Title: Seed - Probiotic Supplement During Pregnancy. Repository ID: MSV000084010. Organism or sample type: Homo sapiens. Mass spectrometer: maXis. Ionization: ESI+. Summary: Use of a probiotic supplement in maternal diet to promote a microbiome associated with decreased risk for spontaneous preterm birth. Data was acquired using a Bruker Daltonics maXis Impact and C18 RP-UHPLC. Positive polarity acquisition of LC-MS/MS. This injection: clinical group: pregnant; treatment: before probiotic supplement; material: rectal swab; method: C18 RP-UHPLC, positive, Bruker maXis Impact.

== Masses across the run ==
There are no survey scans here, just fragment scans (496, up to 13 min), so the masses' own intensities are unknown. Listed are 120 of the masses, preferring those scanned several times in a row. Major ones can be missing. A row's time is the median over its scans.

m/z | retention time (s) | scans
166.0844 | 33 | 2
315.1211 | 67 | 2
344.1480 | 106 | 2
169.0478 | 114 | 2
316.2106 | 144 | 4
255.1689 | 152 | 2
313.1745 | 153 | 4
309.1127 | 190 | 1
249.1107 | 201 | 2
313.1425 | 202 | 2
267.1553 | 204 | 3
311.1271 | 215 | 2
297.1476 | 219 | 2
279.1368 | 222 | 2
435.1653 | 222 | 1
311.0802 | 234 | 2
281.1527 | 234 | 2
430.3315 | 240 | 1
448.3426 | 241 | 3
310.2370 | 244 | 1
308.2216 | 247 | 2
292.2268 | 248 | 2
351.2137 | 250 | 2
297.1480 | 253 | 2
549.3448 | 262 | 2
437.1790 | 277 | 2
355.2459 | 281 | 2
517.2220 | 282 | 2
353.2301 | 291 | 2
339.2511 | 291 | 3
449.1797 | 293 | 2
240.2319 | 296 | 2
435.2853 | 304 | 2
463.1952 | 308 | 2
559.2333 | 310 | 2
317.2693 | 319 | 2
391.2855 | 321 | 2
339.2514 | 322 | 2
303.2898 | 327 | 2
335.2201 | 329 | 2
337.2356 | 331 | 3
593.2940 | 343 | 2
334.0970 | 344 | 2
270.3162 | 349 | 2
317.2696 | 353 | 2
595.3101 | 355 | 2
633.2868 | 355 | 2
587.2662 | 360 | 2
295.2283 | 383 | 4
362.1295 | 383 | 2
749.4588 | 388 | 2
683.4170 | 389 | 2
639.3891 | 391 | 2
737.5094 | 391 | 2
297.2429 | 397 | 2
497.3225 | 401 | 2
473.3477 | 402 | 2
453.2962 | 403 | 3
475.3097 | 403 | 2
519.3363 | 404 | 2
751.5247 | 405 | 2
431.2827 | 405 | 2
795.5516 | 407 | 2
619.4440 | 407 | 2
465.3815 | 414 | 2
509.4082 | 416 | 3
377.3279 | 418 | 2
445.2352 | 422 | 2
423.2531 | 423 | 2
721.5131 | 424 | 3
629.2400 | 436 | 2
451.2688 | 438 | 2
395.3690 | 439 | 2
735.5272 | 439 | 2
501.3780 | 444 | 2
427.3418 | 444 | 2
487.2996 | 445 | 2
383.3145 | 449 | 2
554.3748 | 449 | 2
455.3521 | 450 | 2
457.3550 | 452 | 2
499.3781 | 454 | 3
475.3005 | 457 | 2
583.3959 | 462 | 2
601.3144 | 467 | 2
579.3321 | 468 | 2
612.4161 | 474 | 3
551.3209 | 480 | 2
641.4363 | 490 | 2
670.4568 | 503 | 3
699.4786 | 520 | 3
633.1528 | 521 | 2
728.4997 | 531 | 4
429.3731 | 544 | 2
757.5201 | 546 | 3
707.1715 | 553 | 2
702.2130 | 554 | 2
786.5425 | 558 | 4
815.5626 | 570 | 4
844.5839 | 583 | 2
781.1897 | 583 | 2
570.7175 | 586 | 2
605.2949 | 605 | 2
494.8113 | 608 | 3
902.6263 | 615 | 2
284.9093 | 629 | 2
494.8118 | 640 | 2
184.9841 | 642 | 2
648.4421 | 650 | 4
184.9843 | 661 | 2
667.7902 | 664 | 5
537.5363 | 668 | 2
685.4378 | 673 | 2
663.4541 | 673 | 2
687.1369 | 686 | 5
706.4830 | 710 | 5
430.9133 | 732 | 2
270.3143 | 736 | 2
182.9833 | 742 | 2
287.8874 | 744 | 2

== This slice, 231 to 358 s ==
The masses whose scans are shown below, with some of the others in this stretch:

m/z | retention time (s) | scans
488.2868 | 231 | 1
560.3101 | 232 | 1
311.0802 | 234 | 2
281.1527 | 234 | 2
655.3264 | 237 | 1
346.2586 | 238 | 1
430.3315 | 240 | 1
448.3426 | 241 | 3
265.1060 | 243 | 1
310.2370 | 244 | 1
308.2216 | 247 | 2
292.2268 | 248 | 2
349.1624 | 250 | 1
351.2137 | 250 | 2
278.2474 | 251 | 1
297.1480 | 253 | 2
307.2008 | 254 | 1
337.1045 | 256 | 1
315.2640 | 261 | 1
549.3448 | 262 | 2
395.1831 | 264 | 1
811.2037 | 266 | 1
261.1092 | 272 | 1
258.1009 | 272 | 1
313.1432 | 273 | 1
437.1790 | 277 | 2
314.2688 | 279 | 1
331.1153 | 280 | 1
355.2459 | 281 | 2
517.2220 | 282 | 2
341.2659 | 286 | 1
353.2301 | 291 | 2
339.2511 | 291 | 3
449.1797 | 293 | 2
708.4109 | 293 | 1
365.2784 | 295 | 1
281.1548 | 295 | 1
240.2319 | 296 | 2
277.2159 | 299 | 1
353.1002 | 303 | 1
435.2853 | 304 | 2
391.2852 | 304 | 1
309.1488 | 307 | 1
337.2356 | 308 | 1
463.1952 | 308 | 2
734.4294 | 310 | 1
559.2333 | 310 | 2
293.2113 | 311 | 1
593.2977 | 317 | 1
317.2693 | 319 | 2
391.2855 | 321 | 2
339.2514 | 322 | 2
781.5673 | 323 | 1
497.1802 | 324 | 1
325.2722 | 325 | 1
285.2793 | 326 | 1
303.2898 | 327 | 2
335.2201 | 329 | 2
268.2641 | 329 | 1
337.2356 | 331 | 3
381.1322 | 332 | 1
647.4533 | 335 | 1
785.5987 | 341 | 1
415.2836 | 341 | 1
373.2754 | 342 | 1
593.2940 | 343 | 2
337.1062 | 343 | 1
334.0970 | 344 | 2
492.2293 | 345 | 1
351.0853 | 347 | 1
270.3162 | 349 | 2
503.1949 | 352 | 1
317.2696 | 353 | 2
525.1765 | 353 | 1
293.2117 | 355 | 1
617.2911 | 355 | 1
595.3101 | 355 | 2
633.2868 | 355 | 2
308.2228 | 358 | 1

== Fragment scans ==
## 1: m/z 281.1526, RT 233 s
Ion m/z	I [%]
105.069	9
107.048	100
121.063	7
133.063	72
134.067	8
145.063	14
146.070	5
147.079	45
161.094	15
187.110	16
Ion formula C19H21O2+; adduct and structure open.
Fragment ions:
- m/z 105.069 C8H9+ loss of C11H12O2
- m/z 107.048 C7H7O+ loss of C12H14O
- m/z 121.063 C8H9O+ loss of C11H12O
- m/z 133.063 C9H9O+ loss of C10H12O
- m/z 145.063 C10H9O+ loss of C9H12O
- m/z 147.079 C10H11O+ loss of C9H10O
- m/z 161.094 C11H13O+ loss of C8H8O
- m/z 187.110 C13H15O+ loss of C6H6O

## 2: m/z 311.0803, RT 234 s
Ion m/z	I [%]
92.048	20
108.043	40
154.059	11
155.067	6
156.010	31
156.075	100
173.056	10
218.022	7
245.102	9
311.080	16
Likely Sulfadimethoxine, COc1cc(NS(=O)(=O)c2ccc(N)cc2)nc(OC)n1 (C12H14N4O4S, [M+H]+). Class: Benzene and substituted derivatives.
Fragment ions:
- m/z 92.048 C6H6N+
- m/z 108.043 C6H6NO+
- m/z 154.059 C6H8N3O2+ loss of C6H7NO2S
- m/z 156.010 C6H6NO2S+ loss of C6H9N3O2
- m/z 156.075 C6H10N3O2+ loss of C6H5NO2S
- m/z 173.056 C6H9N2O4+ loss of C6H6N2S
- m/z 218.022 C6H8N3O4S+ loss of C6H7N
- m/z 245.102 C12H13N4O2+ loss of H2O2S
- m/z 311.080 precursor
Ranked candidates for C12H14N4O4S [M+H]+:
- Sulfadimethoxine, COc1cc(NS(=O)(=O)c2ccc(N)cc2)nc(OC)n1 0.79
- sulphamoprine, COc1cc(OC)nc(NS(=O)(=O)c2ccc(N)cc2)n1 0.09
- Sulfadoxine, COc1ncnc(NS(=O)(=O)c2ccc(N)cc2)c1OC 0.05
- something else 0.07

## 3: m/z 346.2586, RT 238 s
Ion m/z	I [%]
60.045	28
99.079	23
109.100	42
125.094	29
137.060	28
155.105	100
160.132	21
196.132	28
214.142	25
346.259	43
Best ion formula, uncertain: C18H36NO5+.
Fragment ions:
- m/z 60.045 C2H6NO+
- m/z 99.079 C6H11O+
- m/z 109.100 C8H13+
- m/z 125.094 C8H13O+
- m/z 137.060 C8H9O2+
- m/z 155.105 C9H15O2+ loss of C9H21NO3
- m/z 160.132 C8H18NO2+ loss of C10H18O3
- m/z 214.142 C11H20NO3+ loss of C7H16O2
- m/z 346.259 precursor

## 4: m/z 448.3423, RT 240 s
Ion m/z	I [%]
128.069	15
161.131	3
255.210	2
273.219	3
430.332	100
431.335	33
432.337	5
Ion formula C27H46NO4+; adduct and structure open.
Fragment ions:
- m/z 128.069 C6H10NO2+
- m/z 430.332 C27H44NO3+ loss of H2O

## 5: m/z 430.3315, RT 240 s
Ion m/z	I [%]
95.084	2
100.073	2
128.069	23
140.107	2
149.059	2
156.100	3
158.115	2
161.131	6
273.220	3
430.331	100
Ion formula C27H44NO3+; adduct and structure open.
Fragment ions:
- m/z 95.084 C7H11+
- m/z 128.069 C6H10NO2+
- m/z 140.107 C8H14NO+
- m/z 149.059 C9H9O2+
- m/z 156.100 C8H14NO2+
- m/z 158.115 C8H16NO2+
- m/z 161.131 C12H17+
- m/z 273.220 C19H29O+ loss of C8H15NO2
- m/z 430.331 precursor

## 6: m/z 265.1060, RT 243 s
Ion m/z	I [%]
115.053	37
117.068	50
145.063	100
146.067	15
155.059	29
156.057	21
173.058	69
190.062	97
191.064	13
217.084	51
Ion formula C14H17O5+; adduct and structure open.
Fragment ions:
- m/z 115.053 C9H7+ loss of C5H10O5
- m/z 117.068 C9H9+ loss of C5H8O5
- m/z 145.063 C10H9O+ loss of C4H8O4
- m/z 173.058 C11H9O2+ loss of C3H8O3
- m/z 217.084 C13H13O3+ loss of CH4O2
Ranked candidates:
- COC(=O)C=CC=Cc1cc(OC)c(O)c(OC)c1 as [M+H]+ 0.06
- COc1cc(C2OCC3C(O)OCC23)cc(OC)c1O as [M+H-H2O]+ 0.05
- something else 0.89

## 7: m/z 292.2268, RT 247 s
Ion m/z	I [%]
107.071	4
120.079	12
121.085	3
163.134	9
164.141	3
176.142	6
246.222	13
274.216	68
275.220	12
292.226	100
Ion formula C18H30NO2+; adduct and structure open.
Fragment ions:
- m/z 120.079 C8H10N+ loss of C10H20O2
- m/z 164.141 C11H18N+ loss of C7H12O2
- m/z 176.142 C12H18N+ loss of C6H12O2
- m/z 246.222 C17H28N+ loss of CH2O2
- m/z 274.216 C18H28NO+ loss of H2O
- m/z 292.226 precursor

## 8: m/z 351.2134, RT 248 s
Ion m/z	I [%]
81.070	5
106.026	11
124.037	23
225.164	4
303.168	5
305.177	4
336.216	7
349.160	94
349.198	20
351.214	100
Best ion formula, uncertain: C20H31O5+. A better scan would help confirm this.

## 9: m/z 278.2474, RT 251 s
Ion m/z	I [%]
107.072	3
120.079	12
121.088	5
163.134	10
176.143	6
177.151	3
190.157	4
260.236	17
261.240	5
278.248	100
Best formula C18H31NO as [M+H]+; not identified further.
Fragment ions:
- m/z 120.079 C8H10N+ loss of C10H22O
- m/z 176.143 C12H18N+ loss of C6H14O
- m/z 190.157 C13H20N+ loss of C5H12O
- m/z 260.236 C18H30N+ loss of H2O
- m/z 278.248 precursor

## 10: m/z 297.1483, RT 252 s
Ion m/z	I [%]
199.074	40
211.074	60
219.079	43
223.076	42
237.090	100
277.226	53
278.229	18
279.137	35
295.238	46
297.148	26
Likely formula C19H20O3 ([M+H]+, ion C19H21O3+). A better scan would help confirm this.
Fragment ions:
- m/z 199.074 C13H11O2+ loss of C6H10O
- m/z 211.074 C14H11O2+ loss of C5H10O
- m/z 219.079 C16H11O+
- m/z 223.076 C15H11O2+ loss of C4H10O
- m/z 237.090 C16H13O2+ loss of C3H8O
- m/z 279.137 C19H19O2+ loss of H2O
- m/z 297.148 precursor

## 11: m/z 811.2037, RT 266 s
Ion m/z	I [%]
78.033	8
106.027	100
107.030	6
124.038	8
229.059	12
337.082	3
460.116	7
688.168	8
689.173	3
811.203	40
Likely inositol hexanicotinate, O=C(OC1C(OC(=O)c2cccnc2)C(OC(=O)c2cccnc2)C(OC(=O)c2cccnc2)C(OC(=O)c2cccnc2)C1OC(=O)c1cccnc1)c1cccnc1 (C42H30N6O12, [M+H]+).
Fragment ions:
- m/z 78.033 C5H4N+
- m/z 106.027 C6H4NO+
- m/z 124.038 C6H6NO2+
- m/z 229.059 C12H9N2O3+
- m/z 811.203 precursor
Ranked candidates for C42H30N6O12 [M+H]+:
- inositol hexanicotinate, O=C(OC1C(OC(=O)c2cccnc2)C(OC(=O)c2cccnc2)C(OC(=O)c2cccnc2)C(OC(=O)c2cccnc2)C1OC(=O)c1cccnc1)c1cccnc1 0.81
- something else 0.19

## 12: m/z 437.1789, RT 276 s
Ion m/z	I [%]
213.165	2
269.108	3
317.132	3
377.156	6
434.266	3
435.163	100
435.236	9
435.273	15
Likely formula C20H30O9 ([M+Na]+, ion C20H30NaO9+).

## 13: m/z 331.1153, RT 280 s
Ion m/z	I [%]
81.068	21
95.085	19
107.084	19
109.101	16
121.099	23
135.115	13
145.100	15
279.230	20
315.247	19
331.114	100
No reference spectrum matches. No confident formula.

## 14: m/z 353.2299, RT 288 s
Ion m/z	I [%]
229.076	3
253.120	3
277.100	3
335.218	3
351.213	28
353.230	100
Best ion formula, uncertain: C18H34NaO5+. A better scan would help confirm this.

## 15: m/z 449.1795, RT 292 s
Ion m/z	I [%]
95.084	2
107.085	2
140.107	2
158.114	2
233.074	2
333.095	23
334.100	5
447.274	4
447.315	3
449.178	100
Best ion formula, uncertain: C21H30NaO9+. A better scan would help confirm this.
Fragment ions:
- m/z 107.085 C8H11+
- m/z 233.074 C11H14NaO4+
- m/z 333.095 C15H18NaO7+ loss of C6H12O2
- m/z 449.178 precursor

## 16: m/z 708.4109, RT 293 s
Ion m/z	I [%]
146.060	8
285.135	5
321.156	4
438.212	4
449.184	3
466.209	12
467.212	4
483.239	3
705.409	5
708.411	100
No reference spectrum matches. Candidate ion formulas, none certain: C41H58NO9+ 0.16; C33H62N3O11S+ 0.11.

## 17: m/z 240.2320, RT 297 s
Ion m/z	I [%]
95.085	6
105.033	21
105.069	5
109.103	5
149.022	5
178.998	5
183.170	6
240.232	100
Ion formula C15H30NO+; adduct and structure open. A better scan would help confirm this.

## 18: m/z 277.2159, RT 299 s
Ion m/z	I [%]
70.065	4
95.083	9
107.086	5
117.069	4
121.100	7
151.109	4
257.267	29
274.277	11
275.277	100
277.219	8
Ion formula C18H29O2+; adduct and structure open. A better scan would help confirm this. Some main peaks are unassigned, so the spectrum may be mixed.

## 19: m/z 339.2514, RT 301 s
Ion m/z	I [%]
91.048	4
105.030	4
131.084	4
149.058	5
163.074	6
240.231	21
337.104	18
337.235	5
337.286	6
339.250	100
Best ion formula, uncertain: C18H36NaO4+.

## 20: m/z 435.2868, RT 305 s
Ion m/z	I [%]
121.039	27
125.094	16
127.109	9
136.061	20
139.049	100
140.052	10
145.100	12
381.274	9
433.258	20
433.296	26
Likely formula C24H38N2O5 ([M+H]+, ion C24H39N2O5+). A better scan would help confirm this.
Fragment ions:
- m/z 121.039 C6H5N2O+
- m/z 125.094 C8H13O+
- m/z 136.061 C4H10NO4+
- m/z 139.049 C6H7N2O2+
- m/z 145.100 C11H13+
- m/z 381.274 C21H37N2O4+ loss of C3H2O

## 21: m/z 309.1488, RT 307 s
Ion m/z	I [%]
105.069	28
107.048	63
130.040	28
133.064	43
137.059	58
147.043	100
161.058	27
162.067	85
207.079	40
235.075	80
Best ion formula, uncertain: C20H21O3+.
Fragment ions:
- m/z 105.069 C8H9+
- m/z 107.048 C7H7O+
- m/z 133.064 C9H9O+ loss of C11H12O2
- m/z 137.059 C8H9O2+ loss of C12H12O
- m/z 147.043 C9H7O2+ loss of C11H14O
- m/z 161.058 C10H9O2+ loss of C10H12O
- m/z 207.079 C15H11O+ loss of C5H10O2
- m/z 235.075 C16H11O2+ loss of C4H10O

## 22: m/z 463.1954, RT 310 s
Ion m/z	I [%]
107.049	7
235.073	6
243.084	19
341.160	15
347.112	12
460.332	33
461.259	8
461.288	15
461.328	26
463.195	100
Ion formula C22H32NaO9+; adduct and structure open. A better scan would help confirm this.

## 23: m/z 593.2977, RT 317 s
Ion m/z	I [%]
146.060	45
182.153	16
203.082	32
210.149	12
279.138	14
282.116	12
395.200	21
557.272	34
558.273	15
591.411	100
Best ion formula, uncertain: C32H41N4O7+. A better scan would help confirm this.
Fragment ions:
- m/z 146.060 C9H8NO+
- m/z 182.153 C11H20NO+
- m/z 210.149 C12H20NO2+
- m/z 279.138 C19H19O2+
- m/z 557.272 C32H37N4O5+ loss of 2 H2O

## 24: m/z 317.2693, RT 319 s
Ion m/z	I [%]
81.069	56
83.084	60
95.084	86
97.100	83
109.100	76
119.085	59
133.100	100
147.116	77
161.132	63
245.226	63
[M+H]+ of C18H36O4; a weak lead is 9,10-Dihydroxystearic acid, CCCCCCCCC(O)C(O)CCCCCCCC(=O)O or something close to it.
Fragment ions:
- m/z 81.069 C6H9+
- m/z 83.084 C6H11+
- m/z 95.084 C7H11+
- m/z 97.100 C7H13+
- m/z 109.100 C8H13+
- m/z 119.085 C9H11+
- m/z 133.100 C10H13+
- m/z 147.116 C11H15+
- m/z 161.132 C12H17+
- m/z 245.226 C18H29+

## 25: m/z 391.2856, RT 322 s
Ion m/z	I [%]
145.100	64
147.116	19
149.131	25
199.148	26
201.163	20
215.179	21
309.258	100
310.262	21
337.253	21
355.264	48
[M+H]+ of 12-Ketolithocholic acid (C24H38O4); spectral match. C(C)(CCC(=O)O)C1CCC2C3CCC4CC(O)CCC4(C)C3CC(=O)C12C Regioisomers cannot be ruled out by MS2.
Fragment ions:
- m/z 145.100 C11H13+
- m/z 147.116 C11H15+
- m/z 149.131 C11H17+
- m/z 199.148 C15H19+ loss of C9H20O4
- m/z 201.163 C15H21+ loss of C9H18O4
- m/z 215.179 C16H23+ loss of C8H16O4
- m/z 309.258 C23H33+
- m/z 337.253 C24H33O+ loss of 3 H2O
- m/z 355.264 C24H35O2+ loss of 2 H2O

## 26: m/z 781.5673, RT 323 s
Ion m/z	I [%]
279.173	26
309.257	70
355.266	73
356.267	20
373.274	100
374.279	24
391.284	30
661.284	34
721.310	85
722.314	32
Comes out with scan 25, and together they fit one molecule, C24H38O4, as [M+H]+ there and [2M+H]+ here. That would make the ion C48H77O8+.

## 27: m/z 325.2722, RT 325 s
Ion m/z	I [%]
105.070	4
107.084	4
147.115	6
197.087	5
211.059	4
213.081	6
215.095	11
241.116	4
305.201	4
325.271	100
Ion formula C18H38NaO3+; adduct and structure open. Another ion of the same compound would help confirm this.

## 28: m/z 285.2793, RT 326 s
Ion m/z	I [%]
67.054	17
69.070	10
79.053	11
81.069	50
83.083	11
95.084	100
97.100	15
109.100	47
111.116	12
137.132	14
Ion formula C18H37O2+; adduct and structure open.
Fragment ions:
- m/z 67.054 C5H7+
- m/z 69.070 C5H9+
- m/z 79.053 C6H7+
- m/z 81.069 C6H9+
- m/z 95.084 C7H11+
- m/z 97.100 C7H13+ loss of C11H24O2
- m/z 109.100 C8H13+
- m/z 111.116 C8H15+ loss of C10H22O2
- m/z 137.132 C10H17+

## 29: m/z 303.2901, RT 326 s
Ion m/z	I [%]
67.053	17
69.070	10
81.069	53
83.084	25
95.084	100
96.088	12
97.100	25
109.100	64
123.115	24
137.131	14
Likely formula C18H38O3 ([M+H]+, ion C18H39O3+).
Fragment ions:
- m/z 67.053 C5H7+
- m/z 69.070 C5H9+
- m/z 81.069 C6H9+
- m/z 83.084 C6H11+
- m/z 95.084 C7H11+
- m/z 97.100 C7H13+
- m/z 109.100 C8H13+
- m/z 123.115 C9H15+
- m/z 137.131 C10H17+
Ranked candidates for C18H38O3 [M+H]+:
- octadecane-1,4,18-triol, OCCCCCCCCCCCCCCC(O)CCCO 0.08
- octadecane-1,9,18-triol, OCCCCCCCCCC(O)CCCCCCCCO 0.03
- something else 0.89

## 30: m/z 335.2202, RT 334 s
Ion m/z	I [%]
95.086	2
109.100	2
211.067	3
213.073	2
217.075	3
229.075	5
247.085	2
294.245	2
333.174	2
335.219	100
Best ion formula, uncertain: C20H31O4+. A better scan would help confirm this.

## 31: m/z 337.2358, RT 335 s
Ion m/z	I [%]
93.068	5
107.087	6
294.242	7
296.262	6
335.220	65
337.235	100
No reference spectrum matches. Candidate ion formulas, none certain: C20H33O4+ 0.27.

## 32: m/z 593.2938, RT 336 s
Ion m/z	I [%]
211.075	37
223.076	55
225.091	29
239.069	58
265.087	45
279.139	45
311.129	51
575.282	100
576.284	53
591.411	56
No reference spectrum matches. No confident formula. Mass differences fit H2O to 575.282.

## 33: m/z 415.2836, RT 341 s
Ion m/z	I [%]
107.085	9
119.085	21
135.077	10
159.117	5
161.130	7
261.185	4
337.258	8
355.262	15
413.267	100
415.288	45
Ion formula C24H40NaO4+; adduct and structure open.

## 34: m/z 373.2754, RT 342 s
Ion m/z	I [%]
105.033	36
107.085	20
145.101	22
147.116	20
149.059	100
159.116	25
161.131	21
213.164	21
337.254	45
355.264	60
Ion formula C24H37O3+; adduct and structure open. Possibly formed in the source.
Fragment ions:
- m/z 105.033 C7H5O+
- m/z 107.085 C8H11+
- m/z 145.101 C11H13+
- m/z 147.116 C11H15+
- m/z 149.059 C9H9O2+
- m/z 159.116 C12H15+
- m/z 161.131 C12H17+
- m/z 213.164 C16H21+ loss of C8H16O3
- m/z 337.254 C24H33O+ loss of 2 H2O
- m/z 355.264 C24H35O2+ loss of H2O

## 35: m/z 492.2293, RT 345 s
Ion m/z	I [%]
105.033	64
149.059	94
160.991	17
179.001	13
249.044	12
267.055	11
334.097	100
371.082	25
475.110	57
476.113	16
Best ion formula, uncertain: C25H34NO9+. Another ion of the same compound would help confirm this. Some main peaks are unassigned, so the spectrum may be mixed.

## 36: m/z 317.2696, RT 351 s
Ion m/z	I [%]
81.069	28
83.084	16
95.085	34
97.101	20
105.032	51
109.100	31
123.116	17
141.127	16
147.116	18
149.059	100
Ion formula C18H37O4+; adduct and structure open.
Fragment ions:
- m/z 81.069 C6H9+
- m/z 83.084 C6H11+
- m/z 95.085 C7H11+
- m/z 97.101 C7H13+
- m/z 109.100 C8H13+
- m/z 123.116 C9H15+
- m/z 141.127 C9H17O+ loss of C9H20O3
- m/z 147.116 C11H15+

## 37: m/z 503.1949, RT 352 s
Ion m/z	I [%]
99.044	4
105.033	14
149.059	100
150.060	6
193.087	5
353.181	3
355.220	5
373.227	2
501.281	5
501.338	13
Likely formula C26H30O10 ([M+H]+, ion C26H31O10+). A better scan would help confirm this.
Fragment ions:
- m/z 99.044 C5H7O2+
- m/z 105.033 C7H5O+
- m/z 149.059 C9H9O2+
Ranked candidates for C26H30O10 [M+H]+:
- O=C(CCC(=O)OCCOCCOC(=O)c1ccccc1)OCCOCCOC(=O)c1ccccc1 (in silico) 0.18
- something else 0.82

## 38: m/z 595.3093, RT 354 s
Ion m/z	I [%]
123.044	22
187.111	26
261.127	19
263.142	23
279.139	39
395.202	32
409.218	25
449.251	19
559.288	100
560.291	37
Best ion formula, uncertain: C38H43O6+.
Fragment ions:
- m/z 123.044 C7H7O2+
- m/z 187.111 C13H15O+
- m/z 261.127 C19H17O+
- m/z 263.142 C19H19O+
- m/z 279.139 C19H19O2+
- m/z 395.202 C28H27O2+
- m/z 409.218 C29H29O2+ loss of C9H14O4

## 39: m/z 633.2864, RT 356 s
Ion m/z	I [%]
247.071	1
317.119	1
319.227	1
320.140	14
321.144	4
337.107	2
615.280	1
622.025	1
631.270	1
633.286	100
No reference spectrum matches. Candidate ion formulas, none certain: C28H45N2O14+ 0.08.

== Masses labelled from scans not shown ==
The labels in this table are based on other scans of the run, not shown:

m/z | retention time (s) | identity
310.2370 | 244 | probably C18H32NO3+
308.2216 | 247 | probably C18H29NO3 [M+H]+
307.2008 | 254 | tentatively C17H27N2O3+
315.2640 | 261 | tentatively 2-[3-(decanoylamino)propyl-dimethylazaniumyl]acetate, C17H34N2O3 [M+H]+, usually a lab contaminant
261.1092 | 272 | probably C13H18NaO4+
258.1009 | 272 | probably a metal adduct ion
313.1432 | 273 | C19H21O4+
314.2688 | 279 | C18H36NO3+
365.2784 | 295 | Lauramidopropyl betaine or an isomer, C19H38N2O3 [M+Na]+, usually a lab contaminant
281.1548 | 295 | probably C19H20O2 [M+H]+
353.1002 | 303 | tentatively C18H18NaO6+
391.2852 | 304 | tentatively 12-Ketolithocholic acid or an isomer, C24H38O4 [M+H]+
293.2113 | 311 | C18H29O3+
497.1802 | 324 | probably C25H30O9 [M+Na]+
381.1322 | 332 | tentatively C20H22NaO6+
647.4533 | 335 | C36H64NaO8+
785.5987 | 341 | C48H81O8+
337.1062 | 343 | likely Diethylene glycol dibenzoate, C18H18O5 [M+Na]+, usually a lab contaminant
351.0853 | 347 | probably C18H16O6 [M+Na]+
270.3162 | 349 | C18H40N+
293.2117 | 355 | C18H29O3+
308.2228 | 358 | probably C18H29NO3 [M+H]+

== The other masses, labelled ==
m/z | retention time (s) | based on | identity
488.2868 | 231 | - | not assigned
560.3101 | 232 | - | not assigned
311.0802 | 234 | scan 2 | likely Sulfadimethoxine, C12H14N4O4S [M+H]+, often an added standard
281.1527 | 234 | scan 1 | C19H21O2+
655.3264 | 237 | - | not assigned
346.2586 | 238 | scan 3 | tentatively C18H36NO5+
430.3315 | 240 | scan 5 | C27H44NO3+
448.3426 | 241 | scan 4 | C27H46NO4+
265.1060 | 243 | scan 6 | C14H17O5+
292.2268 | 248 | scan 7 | C18H30NO2+
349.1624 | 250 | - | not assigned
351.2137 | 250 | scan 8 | tentatively C20H31O5+
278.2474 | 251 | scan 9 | probably C18H31NO [M+H]+
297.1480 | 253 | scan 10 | probably C19H20O3 [M+H]+
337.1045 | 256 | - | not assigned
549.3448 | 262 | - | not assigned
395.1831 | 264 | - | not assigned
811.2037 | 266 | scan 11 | likely inositol hexanicotinate, C42H30N6O12 [M+H]+
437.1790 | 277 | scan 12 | probably C20H30O9 [M+Na]+
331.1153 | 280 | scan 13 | not assigned
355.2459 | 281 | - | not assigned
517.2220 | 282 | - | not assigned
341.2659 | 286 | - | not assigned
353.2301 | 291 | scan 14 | tentatively C18H34NaO5+
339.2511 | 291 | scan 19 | tentatively C18H36NaO4+
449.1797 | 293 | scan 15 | tentatively C21H30NaO9+
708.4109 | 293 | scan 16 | not assigned
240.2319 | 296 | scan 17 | probably C15H30NO+
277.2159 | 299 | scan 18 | probably C18H29O2+ (the spectrum may be mixed)
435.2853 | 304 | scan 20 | probably C24H38N2O5 [M+H]+
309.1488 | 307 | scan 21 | tentatively C20H21O3+
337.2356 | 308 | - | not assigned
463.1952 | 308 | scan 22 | probably C22H32NaO9+
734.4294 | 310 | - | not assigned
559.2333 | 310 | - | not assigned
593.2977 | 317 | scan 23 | tentatively C32H41N4O7+
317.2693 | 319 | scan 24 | tentatively 9,10-Dihydroxystearic acid or an isomer, C18H36O4 [M+H]+
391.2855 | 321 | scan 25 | putatively 12-Ketolithocholic acid, C24H38O4 [M+H]+
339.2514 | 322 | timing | probably [M+Na]+ of the molecule that gives 317.2693 (tentatively 9,10-Dihydroxystearic acid or an isomer)
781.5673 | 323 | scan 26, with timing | probably [2M+H]+ of the molecule that gives 391.2855 (putatively 12-Ketolithocholic acid)
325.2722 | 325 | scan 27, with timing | probably [M+Na]+ of the molecule that gives 303.2898 (C18H38O3)
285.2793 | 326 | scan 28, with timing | probably [M+H-H2O]+ of the molecule that gives 303.2898 (C18H38O3)
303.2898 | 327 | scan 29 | probably C18H38O3 [M+H]+
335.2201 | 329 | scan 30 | tentatively C20H31O4+
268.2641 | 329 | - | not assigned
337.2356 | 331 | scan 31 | not assigned
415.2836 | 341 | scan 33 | probably C24H40NaO4+
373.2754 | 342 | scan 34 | C24H37O3+
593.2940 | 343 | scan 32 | not assigned
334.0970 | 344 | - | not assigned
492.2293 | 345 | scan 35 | tentatively C25H34NO9+ (the spectrum may be mixed)
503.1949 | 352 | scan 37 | probably C26H30O10 [M+H]+
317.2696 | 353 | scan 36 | C18H37O4+
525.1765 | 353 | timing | probably [M+Na]+ of the molecule that gives 503.1949 (C26H30O10)
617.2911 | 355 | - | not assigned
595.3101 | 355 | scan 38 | tentatively C38H43O6+
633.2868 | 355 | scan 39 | not assigned

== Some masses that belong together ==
- At 319 s, 2 masses probably come from one molecule, tentatively 9,10-Dihydroxystearic acid or an isomer (C18H36O4): 317.2693 [M+H]+ and 339.2514 [M+Na]+.
- At 321 s, 2 masses probably come from one molecule, putatively 12-Ketolithocholic acid (C24H38O4): 391.2855 [M+H]+ and 781.5673 [2M+H]+.
- At 327 s, 3 masses probably come from one molecule, C18H38O3: 303.2898 [M+H]+, 325.2722 [M+Na]+ and 285.2793 [M+H-H2O]+.
- At 352 s, 2 masses probably come from one molecule, C26H30O10: 503.1949 [M+H]+ and 525.1765 [M+Na]+.